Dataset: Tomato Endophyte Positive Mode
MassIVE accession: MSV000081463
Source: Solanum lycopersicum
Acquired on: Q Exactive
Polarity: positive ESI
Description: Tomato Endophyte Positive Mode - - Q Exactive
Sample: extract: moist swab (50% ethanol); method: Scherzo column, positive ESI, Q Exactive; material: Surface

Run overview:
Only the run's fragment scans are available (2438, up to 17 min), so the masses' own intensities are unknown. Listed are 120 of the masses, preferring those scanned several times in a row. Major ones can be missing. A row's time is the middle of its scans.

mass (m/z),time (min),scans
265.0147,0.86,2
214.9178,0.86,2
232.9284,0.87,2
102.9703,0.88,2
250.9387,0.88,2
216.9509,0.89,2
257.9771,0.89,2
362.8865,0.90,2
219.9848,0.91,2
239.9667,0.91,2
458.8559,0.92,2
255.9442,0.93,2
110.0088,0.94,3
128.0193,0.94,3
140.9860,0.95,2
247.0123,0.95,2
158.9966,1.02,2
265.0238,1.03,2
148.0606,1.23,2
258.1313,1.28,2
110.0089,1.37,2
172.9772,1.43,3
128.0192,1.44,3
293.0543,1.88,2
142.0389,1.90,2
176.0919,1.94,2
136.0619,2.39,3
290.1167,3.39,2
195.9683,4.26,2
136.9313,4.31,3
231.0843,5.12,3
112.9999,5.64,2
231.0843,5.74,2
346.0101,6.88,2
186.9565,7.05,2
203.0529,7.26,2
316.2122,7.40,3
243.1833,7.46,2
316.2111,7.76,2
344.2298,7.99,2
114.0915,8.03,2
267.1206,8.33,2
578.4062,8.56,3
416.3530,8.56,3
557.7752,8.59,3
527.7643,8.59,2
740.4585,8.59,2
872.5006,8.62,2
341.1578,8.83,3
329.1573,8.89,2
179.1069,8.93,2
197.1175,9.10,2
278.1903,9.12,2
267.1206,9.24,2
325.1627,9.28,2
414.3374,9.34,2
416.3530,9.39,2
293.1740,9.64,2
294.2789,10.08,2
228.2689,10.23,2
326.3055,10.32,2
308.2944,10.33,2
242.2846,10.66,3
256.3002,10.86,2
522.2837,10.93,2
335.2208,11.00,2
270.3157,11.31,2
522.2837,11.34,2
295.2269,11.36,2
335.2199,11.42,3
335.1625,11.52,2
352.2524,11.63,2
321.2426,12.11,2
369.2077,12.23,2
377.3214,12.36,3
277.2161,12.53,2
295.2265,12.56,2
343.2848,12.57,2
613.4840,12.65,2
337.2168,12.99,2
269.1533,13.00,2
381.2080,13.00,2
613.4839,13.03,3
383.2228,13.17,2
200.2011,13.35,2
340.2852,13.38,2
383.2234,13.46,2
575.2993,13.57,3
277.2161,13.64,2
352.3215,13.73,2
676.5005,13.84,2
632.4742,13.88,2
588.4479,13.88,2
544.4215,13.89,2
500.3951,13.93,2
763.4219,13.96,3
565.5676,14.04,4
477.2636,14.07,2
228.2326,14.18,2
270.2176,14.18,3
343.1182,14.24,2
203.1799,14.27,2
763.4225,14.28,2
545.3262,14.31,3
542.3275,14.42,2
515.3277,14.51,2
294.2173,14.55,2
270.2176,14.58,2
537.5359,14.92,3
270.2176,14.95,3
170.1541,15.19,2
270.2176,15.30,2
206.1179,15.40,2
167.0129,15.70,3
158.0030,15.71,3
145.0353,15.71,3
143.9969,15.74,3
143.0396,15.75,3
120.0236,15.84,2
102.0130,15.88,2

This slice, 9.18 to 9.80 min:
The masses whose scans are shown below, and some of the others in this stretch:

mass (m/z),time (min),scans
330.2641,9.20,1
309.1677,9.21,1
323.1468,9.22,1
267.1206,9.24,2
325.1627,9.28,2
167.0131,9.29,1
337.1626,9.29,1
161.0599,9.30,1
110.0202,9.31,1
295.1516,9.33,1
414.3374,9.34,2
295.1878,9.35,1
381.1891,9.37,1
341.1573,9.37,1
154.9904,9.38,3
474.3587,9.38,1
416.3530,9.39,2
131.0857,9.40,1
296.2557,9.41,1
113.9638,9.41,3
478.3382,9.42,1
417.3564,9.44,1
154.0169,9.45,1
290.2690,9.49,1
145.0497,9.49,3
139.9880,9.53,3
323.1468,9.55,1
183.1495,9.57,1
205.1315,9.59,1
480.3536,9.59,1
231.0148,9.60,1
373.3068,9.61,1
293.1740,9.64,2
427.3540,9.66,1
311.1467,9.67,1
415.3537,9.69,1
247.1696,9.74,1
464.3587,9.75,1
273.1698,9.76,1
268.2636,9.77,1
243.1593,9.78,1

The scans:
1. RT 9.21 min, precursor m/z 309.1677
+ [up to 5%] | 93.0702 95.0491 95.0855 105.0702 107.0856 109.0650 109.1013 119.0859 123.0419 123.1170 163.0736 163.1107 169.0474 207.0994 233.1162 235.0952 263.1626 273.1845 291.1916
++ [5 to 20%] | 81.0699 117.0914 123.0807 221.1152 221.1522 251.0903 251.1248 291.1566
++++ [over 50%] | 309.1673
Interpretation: C15H26NaO5+; most likely C15H26O5 as [M+Na]+. No structure assigned.
Peaks: 309.1673 = precursor | 291.1566 = C15H24NaO4+ loss of H2O | 263.1626 = C14H24NaO3+ loss of CH2O2 | 251.1248 = C12H20NaO4+ loss of C3H6O | 251.0903 = C11H16NaO5+ loss of C4H10 | 235.0952 = C11H16NaO4+ loss of C4H10O | 233.1162 = C12H18NaO3+ loss of C3H8O2 | 221.1522 = C12H22NaO2+ loss of C3H4O3 | 221.1152 = C11H18NaO3+ loss of C4H8O2 | 207.0994 = C10H16NaO3+ | 169.0474 = C6H10NaO4+ | 163.0736 = C8H12NaO2+ | 123.1170 = C9H15+ | 123.0807 = C8H11O+ | 123.0419 = C5H8NaO2+ | 119.0859 = C9H11+ | 117.0914 = C6H13O2+ | 109.1013 = C8H13+ | 109.0650 = C7H9O+ | 107.0856 = C8H11+ | 105.0702 = C8H9+ | 95.0855 = C7H11+ | 95.0491 = C6H7O+ | 93.0702 = C7H9+ | 81.0699 = C6H9+

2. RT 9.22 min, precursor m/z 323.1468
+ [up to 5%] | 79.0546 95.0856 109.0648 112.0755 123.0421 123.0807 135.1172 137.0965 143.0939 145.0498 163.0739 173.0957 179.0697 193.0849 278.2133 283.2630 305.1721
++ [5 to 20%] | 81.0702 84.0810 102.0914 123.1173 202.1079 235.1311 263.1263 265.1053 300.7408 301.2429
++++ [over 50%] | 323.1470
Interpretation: Neutral losses: C2H4O2 to 263.1263. Fragments with one fitting formula: 137.0965 C9H13O+, 135.1172 C10H15+, 123.1173 C9H15+, 123.0807 C8H11O+, 95.0856 C7H11+, 84.0810 C5H10N+, 81.0702 C6H9+, 79.0546 C6H7+.

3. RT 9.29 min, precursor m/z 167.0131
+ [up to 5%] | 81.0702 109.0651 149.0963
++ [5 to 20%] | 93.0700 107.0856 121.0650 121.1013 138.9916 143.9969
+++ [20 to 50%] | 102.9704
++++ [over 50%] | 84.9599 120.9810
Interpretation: Likely calcium adduct ion: CaC5H7N2O2+.

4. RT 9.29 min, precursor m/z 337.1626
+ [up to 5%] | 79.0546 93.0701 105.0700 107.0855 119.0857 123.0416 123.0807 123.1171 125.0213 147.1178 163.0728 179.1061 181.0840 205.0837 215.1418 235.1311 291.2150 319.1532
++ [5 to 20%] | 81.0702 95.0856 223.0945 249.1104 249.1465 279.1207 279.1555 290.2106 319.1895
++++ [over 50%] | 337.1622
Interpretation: Neutral losses: H2O to 319.1532. Fragments with one fitting formula: 147.1178 C11H15+, 123.1171 C9H15+, 123.0807 C8H11O+, 119.0857 C9H11+, 107.0855 C8H11+, 105.0700 C8H9+, 95.0856 C7H11+, 93.0701 C7H9+, 81.0702 C6H9+, 79.0546 C6H7+.

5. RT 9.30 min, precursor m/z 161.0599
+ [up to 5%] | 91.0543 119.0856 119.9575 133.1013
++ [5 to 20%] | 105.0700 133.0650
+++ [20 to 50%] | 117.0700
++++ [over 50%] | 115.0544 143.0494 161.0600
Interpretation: C10H9O2+; most likely C10H8O2 as [M+H]+. No structure assigned.
Peaks: 161.0600 = precursor | 143.0494 = C10H7O+ loss of H2O | 133.0650 = C9H9O+ loss of CO | 117.0700 = C9H9+ loss of CO2 | 115.0544 = C9H7+ loss of CH2O2 | 105.0700 = C8H9+ loss of C2O2 | 91.0543 = C7H7+ loss of C3H2O2

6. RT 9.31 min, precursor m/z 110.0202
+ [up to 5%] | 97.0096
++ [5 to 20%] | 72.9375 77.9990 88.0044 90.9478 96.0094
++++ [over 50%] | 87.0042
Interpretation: Likely inorganic or metal-containing ion.

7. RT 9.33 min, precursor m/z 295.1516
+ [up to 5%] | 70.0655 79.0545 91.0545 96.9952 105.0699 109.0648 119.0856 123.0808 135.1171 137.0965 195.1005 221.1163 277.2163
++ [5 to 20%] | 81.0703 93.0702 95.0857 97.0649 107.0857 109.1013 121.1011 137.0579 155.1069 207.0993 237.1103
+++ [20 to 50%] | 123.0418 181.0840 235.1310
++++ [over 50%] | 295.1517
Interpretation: C14H24NaO5+; most likely C14H24O5 as [M+Na]+. No structure assigned.
Peaks: 295.1517 = precursor | 237.1103 = C11H18NaO4+ loss of C3H6O | 235.1310 = C12H20NaO3+ loss of C2H4O2 | 221.1163 = C11H18NaO3+ loss of C3H6O2 | 207.0993 = C10H16NaO3+ loss of C4H8O2 | 195.1005 = C9H16NaO3+ | 181.0840 = C8H14NaO3+ | 155.1069 = C9H15O2+ | 137.0965 = C9H13O+ | 137.0579 = C6H10NaO2+ | 135.1171 = C10H15+ | 123.0808 = C8H11O+ | 123.0418 = C5H8NaO2+ | 121.1011 = C9H13+ | 119.0856 = C9H11+ | 109.1013 = C8H13+ | 109.0648 = C7H9O+ | 107.0857 = C8H11+ | 105.0699 = C8H9+ | 97.0649 = C6H9O+ | 95.0857 = C7H11+ | 93.0702 = C7H9+ | 91.0545 = C7H7+ | 81.0703 = C6H9+ | 79.0545 = C6H7+

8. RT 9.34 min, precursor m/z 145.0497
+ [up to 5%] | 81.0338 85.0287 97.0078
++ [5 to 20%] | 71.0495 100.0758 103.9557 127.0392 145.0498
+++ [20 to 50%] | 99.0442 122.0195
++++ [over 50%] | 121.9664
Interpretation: Composition C6H9O4+; not identified further. Some main peaks are unassigned, so the spectrum may be mixed.

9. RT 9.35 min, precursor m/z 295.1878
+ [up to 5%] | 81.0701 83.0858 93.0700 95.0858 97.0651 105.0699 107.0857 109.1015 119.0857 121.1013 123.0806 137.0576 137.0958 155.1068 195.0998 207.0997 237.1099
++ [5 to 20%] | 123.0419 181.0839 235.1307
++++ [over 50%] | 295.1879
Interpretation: Ion formula probably C15H28NaO4+.
Peaks: 295.1879 = precursor | 237.1099 = C11H18NaO4+ loss of C4H10 | 235.1307 = C12H20NaO3+ loss of C3H8O | 207.0997 = C10H16NaO3+ loss of C5H12O | 195.0998 = C9H16NaO3+ | 181.0839 = C8H14NaO3+ | 155.1068 = C9H15O2+ | 137.0958 = C9H13O+ | 137.0576 = C6H10NaO2+ | 123.0806 = C8H11O+ | 123.0419 = C5H8NaO2+ | 121.1013 = C9H13+ | 119.0857 = C9H11+ | 109.1015 = C8H13+ | 107.0857 = C8H11+ | 105.0699 = C8H9+ | 97.0651 = C6H9O+ | 95.0858 = C7H11+ | 93.0700 = C7H9+ | 83.0858 = C6H11+ | 81.0701 = C6H9+

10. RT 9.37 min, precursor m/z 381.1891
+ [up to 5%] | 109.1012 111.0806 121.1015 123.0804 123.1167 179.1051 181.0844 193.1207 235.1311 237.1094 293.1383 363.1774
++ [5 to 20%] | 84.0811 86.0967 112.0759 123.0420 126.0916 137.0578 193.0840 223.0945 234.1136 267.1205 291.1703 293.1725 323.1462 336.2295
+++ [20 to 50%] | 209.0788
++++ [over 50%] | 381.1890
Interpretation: Neutral losses: C6H10O4 to 235.1311. Fragments with one fitting formula: 126.0916 C7H12NO+, 123.1167 C9H15+, 121.1015 C9H13+, 112.0759 C6H10NO+, 111.0806 C7H11O+, 109.1012 C8H13+, 86.0967 C5H12N+, 84.0811 C5H10N+.

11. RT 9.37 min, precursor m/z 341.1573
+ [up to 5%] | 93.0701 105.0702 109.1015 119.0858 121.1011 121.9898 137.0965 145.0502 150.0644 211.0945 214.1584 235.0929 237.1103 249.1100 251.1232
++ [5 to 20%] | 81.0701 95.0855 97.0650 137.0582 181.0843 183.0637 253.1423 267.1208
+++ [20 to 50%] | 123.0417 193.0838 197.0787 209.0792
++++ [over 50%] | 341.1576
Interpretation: C15H26NaO7+; most likely C15H26O7 as [M+Na]+. No structure assigned.
Peaks: 341.1576 = precursor | 267.1208 = C12H20NaO5+ loss of C3H6O2 | 253.1423 = C12H22NaO4+ loss of C3H4O3 | 249.1100 = C12H18NaO4+ loss of C3H8O3 | 237.1103 = C11H18NaO4+ | 211.0945 = C9H16NaO4+ | 209.0792 = C9H14NaO4+ | 197.0787 = C8H14NaO4+ | 193.0838 = C9H14NaO3+ | 183.0637 = C7H12NaO4+ | 181.0843 = C8H14NaO3+ | 145.0502 = C6H9O4+ | 137.0965 = C9H13O+ | 137.0582 = C6H10NaO2+ | 123.0417 = C5H8NaO2+ | 121.1011 = C9H13+ | 119.0858 = C9H11+ | 109.1015 = C8H13+ | 105.0702 = C8H9+ | 97.0650 = C6H9O+ | 95.0855 = C7H11+ | 93.0701 = C7H9+ | 81.0701 = C6H9+

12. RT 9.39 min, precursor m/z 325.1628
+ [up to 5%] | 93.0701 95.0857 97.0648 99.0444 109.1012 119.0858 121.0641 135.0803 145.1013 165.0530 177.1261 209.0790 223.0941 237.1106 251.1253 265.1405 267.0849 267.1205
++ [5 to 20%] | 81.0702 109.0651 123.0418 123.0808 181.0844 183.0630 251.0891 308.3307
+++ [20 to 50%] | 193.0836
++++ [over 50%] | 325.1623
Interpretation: C15H26NaO6+; most likely C15H26O6 as [M+Na]+. No structure assigned.
Peaks: 325.1623 = precursor | 267.1205 = C12H20NaO5+ loss of C3H6O | 267.0849 = C11H16NaO6+ loss of C4H10 | 265.1405 = C13H22NaO4+ loss of C2H4O2 | 251.1253 = C12H20NaO4+ loss of C3H6O2 | 251.0891 = C11H16NaO5+ loss of C4H10O | 237.1106 = C11H18NaO4+ loss of C4H8O2 | 223.0941 = C10H16NaO4+ | 209.0790 = C9H14NaO4+ | 193.0836 = C9H14NaO3+ | 183.0630 = C7H12NaO4+ | 181.0844 = C8H14NaO3+ | 177.1261 = C10H18NaO+ | 165.0530 = C7H10NaO3+ | 145.1013 = C11H13+ | 135.0803 = C9H11O+ | 123.0808 = C8H11O+ | 123.0418 = C5H8NaO2+ | 121.0641 = C8H9O+ | 119.0858 = C9H11+ | 109.1012 = C8H13+ | 109.0651 = C7H9O+ | 99.0444 = C5H7O2+ | 97.0648 = C6H9O+ | 95.0857 = C7H11+ | 93.0701 = C7H9+ | 81.0702 = C6H9+

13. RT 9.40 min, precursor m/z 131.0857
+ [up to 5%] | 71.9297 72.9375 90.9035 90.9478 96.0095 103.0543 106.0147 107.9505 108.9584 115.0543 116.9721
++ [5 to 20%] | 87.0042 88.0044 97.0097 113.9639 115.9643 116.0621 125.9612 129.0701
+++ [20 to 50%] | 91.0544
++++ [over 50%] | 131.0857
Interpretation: Ion formula probably C10H11+.

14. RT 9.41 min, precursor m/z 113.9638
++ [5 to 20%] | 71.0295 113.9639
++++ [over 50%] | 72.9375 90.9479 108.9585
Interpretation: Likely iron adduct ion: FeC2H4NO+.

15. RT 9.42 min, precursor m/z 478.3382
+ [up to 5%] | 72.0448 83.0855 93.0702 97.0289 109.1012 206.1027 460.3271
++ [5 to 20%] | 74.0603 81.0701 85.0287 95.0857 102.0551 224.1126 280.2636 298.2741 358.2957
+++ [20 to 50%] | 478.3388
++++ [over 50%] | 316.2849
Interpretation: Tentatively the lipid HexCer 18:0;O2 (C24H47NO8, [M+H]+).
Peaks: 478.3388 = precursor | 460.3271 = C24H46NO7+ loss of H2O | 358.2957 = C20H40NO4+ | 316.2849 = C18H38NO3+ | 298.2741 = C18H36NO2+ | 280.2636 = C18H34NO+ | 224.1126 = C8H18NO6+ | 206.1027 = C8H16NO5+ | 102.0551 = C4H8NO2+ | 97.0289 = C5H5O2+ | 95.0857 = C7H11+ | 85.0287 = C4H5O2+ | 81.0701 = C6H9+ | 74.0603 = C3H8NO+

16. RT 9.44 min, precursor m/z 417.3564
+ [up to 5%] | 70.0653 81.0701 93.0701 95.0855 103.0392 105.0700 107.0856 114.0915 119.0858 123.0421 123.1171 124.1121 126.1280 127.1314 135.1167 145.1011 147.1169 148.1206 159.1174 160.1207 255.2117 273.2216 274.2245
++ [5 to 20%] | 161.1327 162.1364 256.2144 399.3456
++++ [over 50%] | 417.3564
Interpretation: Composition C27H46NO2+; not identified further. The selected precursor is its M+1 isotope peak.

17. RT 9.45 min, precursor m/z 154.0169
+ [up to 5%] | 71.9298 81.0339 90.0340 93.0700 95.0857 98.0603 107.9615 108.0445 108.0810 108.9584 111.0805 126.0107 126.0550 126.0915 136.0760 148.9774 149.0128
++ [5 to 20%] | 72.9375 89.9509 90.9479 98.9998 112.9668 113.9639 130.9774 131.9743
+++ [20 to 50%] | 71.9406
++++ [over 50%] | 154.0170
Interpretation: Ion formula probably C6H5ClN3+.

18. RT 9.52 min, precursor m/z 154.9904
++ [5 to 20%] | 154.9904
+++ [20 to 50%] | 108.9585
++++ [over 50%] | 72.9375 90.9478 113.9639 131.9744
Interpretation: Likely inorganic or metal-containing ion.

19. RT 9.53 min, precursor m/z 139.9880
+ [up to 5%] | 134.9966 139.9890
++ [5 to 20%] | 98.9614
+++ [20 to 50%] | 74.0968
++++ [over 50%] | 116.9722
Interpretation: Likely inorganic or metal-containing ion.

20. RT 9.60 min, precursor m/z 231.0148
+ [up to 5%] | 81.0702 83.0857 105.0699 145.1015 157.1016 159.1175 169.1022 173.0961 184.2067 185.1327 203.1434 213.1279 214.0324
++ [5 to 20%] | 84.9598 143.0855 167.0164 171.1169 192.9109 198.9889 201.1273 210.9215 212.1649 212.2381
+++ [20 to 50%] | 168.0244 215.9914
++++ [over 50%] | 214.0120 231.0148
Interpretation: Neutral losses: CH4O to 198.9889. Ranked ion formulas (unconfirmed): C9H11O3S2+ 0.67. If right, neutral C9H10O3S2, [M+H]+. Assuming C9H11O3S2+: fragments: 198.9889 C8H7O2S2+, 167.0164 C8H7O2S+, 105.0699 C8H9+, 81.0702 C6H9+.

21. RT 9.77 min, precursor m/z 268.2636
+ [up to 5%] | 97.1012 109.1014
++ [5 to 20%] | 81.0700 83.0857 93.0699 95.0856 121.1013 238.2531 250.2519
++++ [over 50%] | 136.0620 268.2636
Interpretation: Ion formula probably C17H34NO+.

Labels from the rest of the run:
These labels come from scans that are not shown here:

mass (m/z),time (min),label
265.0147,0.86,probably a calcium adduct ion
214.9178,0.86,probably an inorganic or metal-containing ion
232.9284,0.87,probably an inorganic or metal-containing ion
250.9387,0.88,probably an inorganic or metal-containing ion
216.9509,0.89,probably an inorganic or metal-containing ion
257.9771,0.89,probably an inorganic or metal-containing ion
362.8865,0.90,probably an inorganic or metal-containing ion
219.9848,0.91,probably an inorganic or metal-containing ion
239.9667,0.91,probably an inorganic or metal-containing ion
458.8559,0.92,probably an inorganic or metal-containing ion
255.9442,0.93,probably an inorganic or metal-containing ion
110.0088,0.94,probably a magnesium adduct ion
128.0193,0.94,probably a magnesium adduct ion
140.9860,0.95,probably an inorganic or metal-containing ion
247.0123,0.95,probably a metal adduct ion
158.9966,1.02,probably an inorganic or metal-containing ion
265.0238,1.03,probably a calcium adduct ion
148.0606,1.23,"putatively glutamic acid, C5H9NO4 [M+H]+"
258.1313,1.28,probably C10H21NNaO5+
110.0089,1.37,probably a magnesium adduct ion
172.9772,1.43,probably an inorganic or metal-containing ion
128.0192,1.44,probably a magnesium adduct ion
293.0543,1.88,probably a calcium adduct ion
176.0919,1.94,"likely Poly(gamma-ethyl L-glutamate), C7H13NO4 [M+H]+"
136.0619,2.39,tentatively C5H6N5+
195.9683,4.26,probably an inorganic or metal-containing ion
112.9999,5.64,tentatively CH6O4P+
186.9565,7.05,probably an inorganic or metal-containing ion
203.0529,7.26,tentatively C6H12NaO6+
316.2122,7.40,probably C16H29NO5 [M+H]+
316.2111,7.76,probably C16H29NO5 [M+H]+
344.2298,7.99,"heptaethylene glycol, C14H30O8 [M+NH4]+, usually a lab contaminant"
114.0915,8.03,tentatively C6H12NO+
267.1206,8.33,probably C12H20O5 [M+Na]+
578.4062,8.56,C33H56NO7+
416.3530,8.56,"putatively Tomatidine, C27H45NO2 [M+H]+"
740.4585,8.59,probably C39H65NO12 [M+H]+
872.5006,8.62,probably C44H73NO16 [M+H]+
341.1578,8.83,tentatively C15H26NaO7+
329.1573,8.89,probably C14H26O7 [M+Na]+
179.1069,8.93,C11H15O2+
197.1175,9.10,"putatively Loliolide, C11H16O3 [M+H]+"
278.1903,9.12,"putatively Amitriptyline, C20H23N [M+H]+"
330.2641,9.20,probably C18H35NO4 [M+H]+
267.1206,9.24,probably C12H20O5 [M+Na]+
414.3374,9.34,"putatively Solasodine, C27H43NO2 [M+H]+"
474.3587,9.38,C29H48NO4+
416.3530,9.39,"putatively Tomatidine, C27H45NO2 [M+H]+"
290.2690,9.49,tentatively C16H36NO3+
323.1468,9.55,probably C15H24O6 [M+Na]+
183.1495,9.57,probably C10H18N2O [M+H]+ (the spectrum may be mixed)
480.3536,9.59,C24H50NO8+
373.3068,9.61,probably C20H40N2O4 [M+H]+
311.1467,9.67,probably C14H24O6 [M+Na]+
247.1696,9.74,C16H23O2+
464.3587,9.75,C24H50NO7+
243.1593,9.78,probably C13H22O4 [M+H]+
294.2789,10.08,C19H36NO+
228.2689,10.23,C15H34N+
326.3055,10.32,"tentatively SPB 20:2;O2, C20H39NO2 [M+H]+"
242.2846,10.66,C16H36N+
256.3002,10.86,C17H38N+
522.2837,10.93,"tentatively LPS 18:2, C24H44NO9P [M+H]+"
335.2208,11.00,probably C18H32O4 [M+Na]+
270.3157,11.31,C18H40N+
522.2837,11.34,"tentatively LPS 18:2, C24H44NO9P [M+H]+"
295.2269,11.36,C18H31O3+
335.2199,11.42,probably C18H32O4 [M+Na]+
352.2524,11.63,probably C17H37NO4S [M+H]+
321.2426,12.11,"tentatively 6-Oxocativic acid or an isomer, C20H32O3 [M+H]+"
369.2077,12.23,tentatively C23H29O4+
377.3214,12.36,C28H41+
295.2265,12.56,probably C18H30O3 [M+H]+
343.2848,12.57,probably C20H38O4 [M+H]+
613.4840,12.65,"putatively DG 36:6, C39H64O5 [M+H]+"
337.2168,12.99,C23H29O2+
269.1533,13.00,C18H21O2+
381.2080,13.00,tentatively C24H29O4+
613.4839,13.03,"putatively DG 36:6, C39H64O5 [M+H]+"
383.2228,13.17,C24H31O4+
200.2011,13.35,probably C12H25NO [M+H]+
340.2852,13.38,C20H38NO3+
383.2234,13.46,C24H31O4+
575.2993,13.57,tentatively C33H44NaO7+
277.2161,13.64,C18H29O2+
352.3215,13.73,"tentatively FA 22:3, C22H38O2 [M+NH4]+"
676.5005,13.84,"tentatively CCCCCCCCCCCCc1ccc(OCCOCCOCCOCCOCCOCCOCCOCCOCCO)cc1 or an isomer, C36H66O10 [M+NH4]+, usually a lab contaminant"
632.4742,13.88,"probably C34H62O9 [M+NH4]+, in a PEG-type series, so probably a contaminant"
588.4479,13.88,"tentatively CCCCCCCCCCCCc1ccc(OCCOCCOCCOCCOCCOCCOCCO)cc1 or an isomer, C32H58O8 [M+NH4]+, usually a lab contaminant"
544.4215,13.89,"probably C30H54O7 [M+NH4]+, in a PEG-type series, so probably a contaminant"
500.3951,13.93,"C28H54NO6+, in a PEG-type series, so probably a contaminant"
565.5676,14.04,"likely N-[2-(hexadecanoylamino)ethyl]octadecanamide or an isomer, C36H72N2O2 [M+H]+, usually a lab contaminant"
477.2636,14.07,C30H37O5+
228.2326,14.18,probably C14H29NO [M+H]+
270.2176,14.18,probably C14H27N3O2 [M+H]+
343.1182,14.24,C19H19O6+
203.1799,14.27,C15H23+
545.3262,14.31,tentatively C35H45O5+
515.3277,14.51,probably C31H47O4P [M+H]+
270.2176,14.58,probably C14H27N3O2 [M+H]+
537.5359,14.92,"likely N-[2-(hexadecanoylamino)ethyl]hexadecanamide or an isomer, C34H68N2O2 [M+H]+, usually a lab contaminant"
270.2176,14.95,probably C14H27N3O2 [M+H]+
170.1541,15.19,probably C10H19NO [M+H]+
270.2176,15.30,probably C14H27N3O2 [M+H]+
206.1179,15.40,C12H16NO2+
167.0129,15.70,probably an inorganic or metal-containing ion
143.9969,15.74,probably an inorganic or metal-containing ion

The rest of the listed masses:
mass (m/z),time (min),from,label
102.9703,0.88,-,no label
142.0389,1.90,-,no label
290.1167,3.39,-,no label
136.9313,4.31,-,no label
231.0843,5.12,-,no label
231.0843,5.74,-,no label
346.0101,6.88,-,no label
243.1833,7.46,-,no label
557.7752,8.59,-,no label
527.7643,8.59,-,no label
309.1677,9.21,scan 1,probably C15H26O5 [M+Na]+
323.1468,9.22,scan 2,no label
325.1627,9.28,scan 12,probably C15H26O6 [M+Na]+
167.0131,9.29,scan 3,probably a calcium adduct ion
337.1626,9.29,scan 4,no label
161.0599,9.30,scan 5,probably C10H8O2 [M+H]+
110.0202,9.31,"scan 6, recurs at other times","probably an inorganic or metal-containing ion (perhaps background, or a peak's tail)"
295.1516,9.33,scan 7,probably C14H24O5 [M+Na]+
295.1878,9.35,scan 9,tentatively C15H28NaO4+
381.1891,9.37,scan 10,no label
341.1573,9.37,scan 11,probably C15H26O7 [M+Na]+
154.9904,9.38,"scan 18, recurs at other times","probably an inorganic or metal-containing ion (perhaps background, or a peak's tail)"
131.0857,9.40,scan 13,tentatively C10H11+
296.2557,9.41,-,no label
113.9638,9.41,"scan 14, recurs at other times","probably an iron adduct ion (perhaps background, or a peak's tail)"
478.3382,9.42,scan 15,"tentatively HexCer 18:0;O2, C24H47NO8 [M+H]+"
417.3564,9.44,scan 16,perhaps an isotope peak of C27H46NO2+
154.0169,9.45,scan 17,tentatively C6H5ClN3+
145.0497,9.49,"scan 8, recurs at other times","probably C6H9O4+ (the spectrum may be mixed) (perhaps background, or a peak's tail)"
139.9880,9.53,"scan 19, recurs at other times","probably an inorganic or metal-containing ion (perhaps background, or a peak's tail)"
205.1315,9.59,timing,probably [M+Na]+ of the molecule that gives 183.1495 (C10H18N2O)
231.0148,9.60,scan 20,no label
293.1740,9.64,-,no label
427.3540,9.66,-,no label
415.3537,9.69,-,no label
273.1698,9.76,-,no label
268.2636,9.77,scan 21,tentatively C17H34NO+
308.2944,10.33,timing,probably [M+H-H2O]+ of the molecule that gives 326.3055 (tentatively SPB 20:2;O2)
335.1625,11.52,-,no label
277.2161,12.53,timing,probably [M+H-H2O]+ of the molecule that gives 295.2265 (C18H30O3)
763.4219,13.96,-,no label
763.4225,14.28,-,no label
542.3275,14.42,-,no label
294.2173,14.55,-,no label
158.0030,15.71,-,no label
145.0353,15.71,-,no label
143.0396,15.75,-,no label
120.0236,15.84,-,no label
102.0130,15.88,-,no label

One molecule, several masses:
- At 9.57 min, 2 masses probably come from one molecule, C10H18N2O: 183.1495 [M+H]+ and 205.1315 [M+Na]+.
- At 10.32 min, 2 masses probably come from one molecule, tentatively SPB 20:2;O2 (C20H39NO2): 326.3055 [M+H]+ and 308.2944 [M+H-H2O]+.
- At 12.56 min, 2 masses probably come from one molecule, C18H30O3: 295.2265 [M+H]+ and 277.2161 [M+H-H2O]+.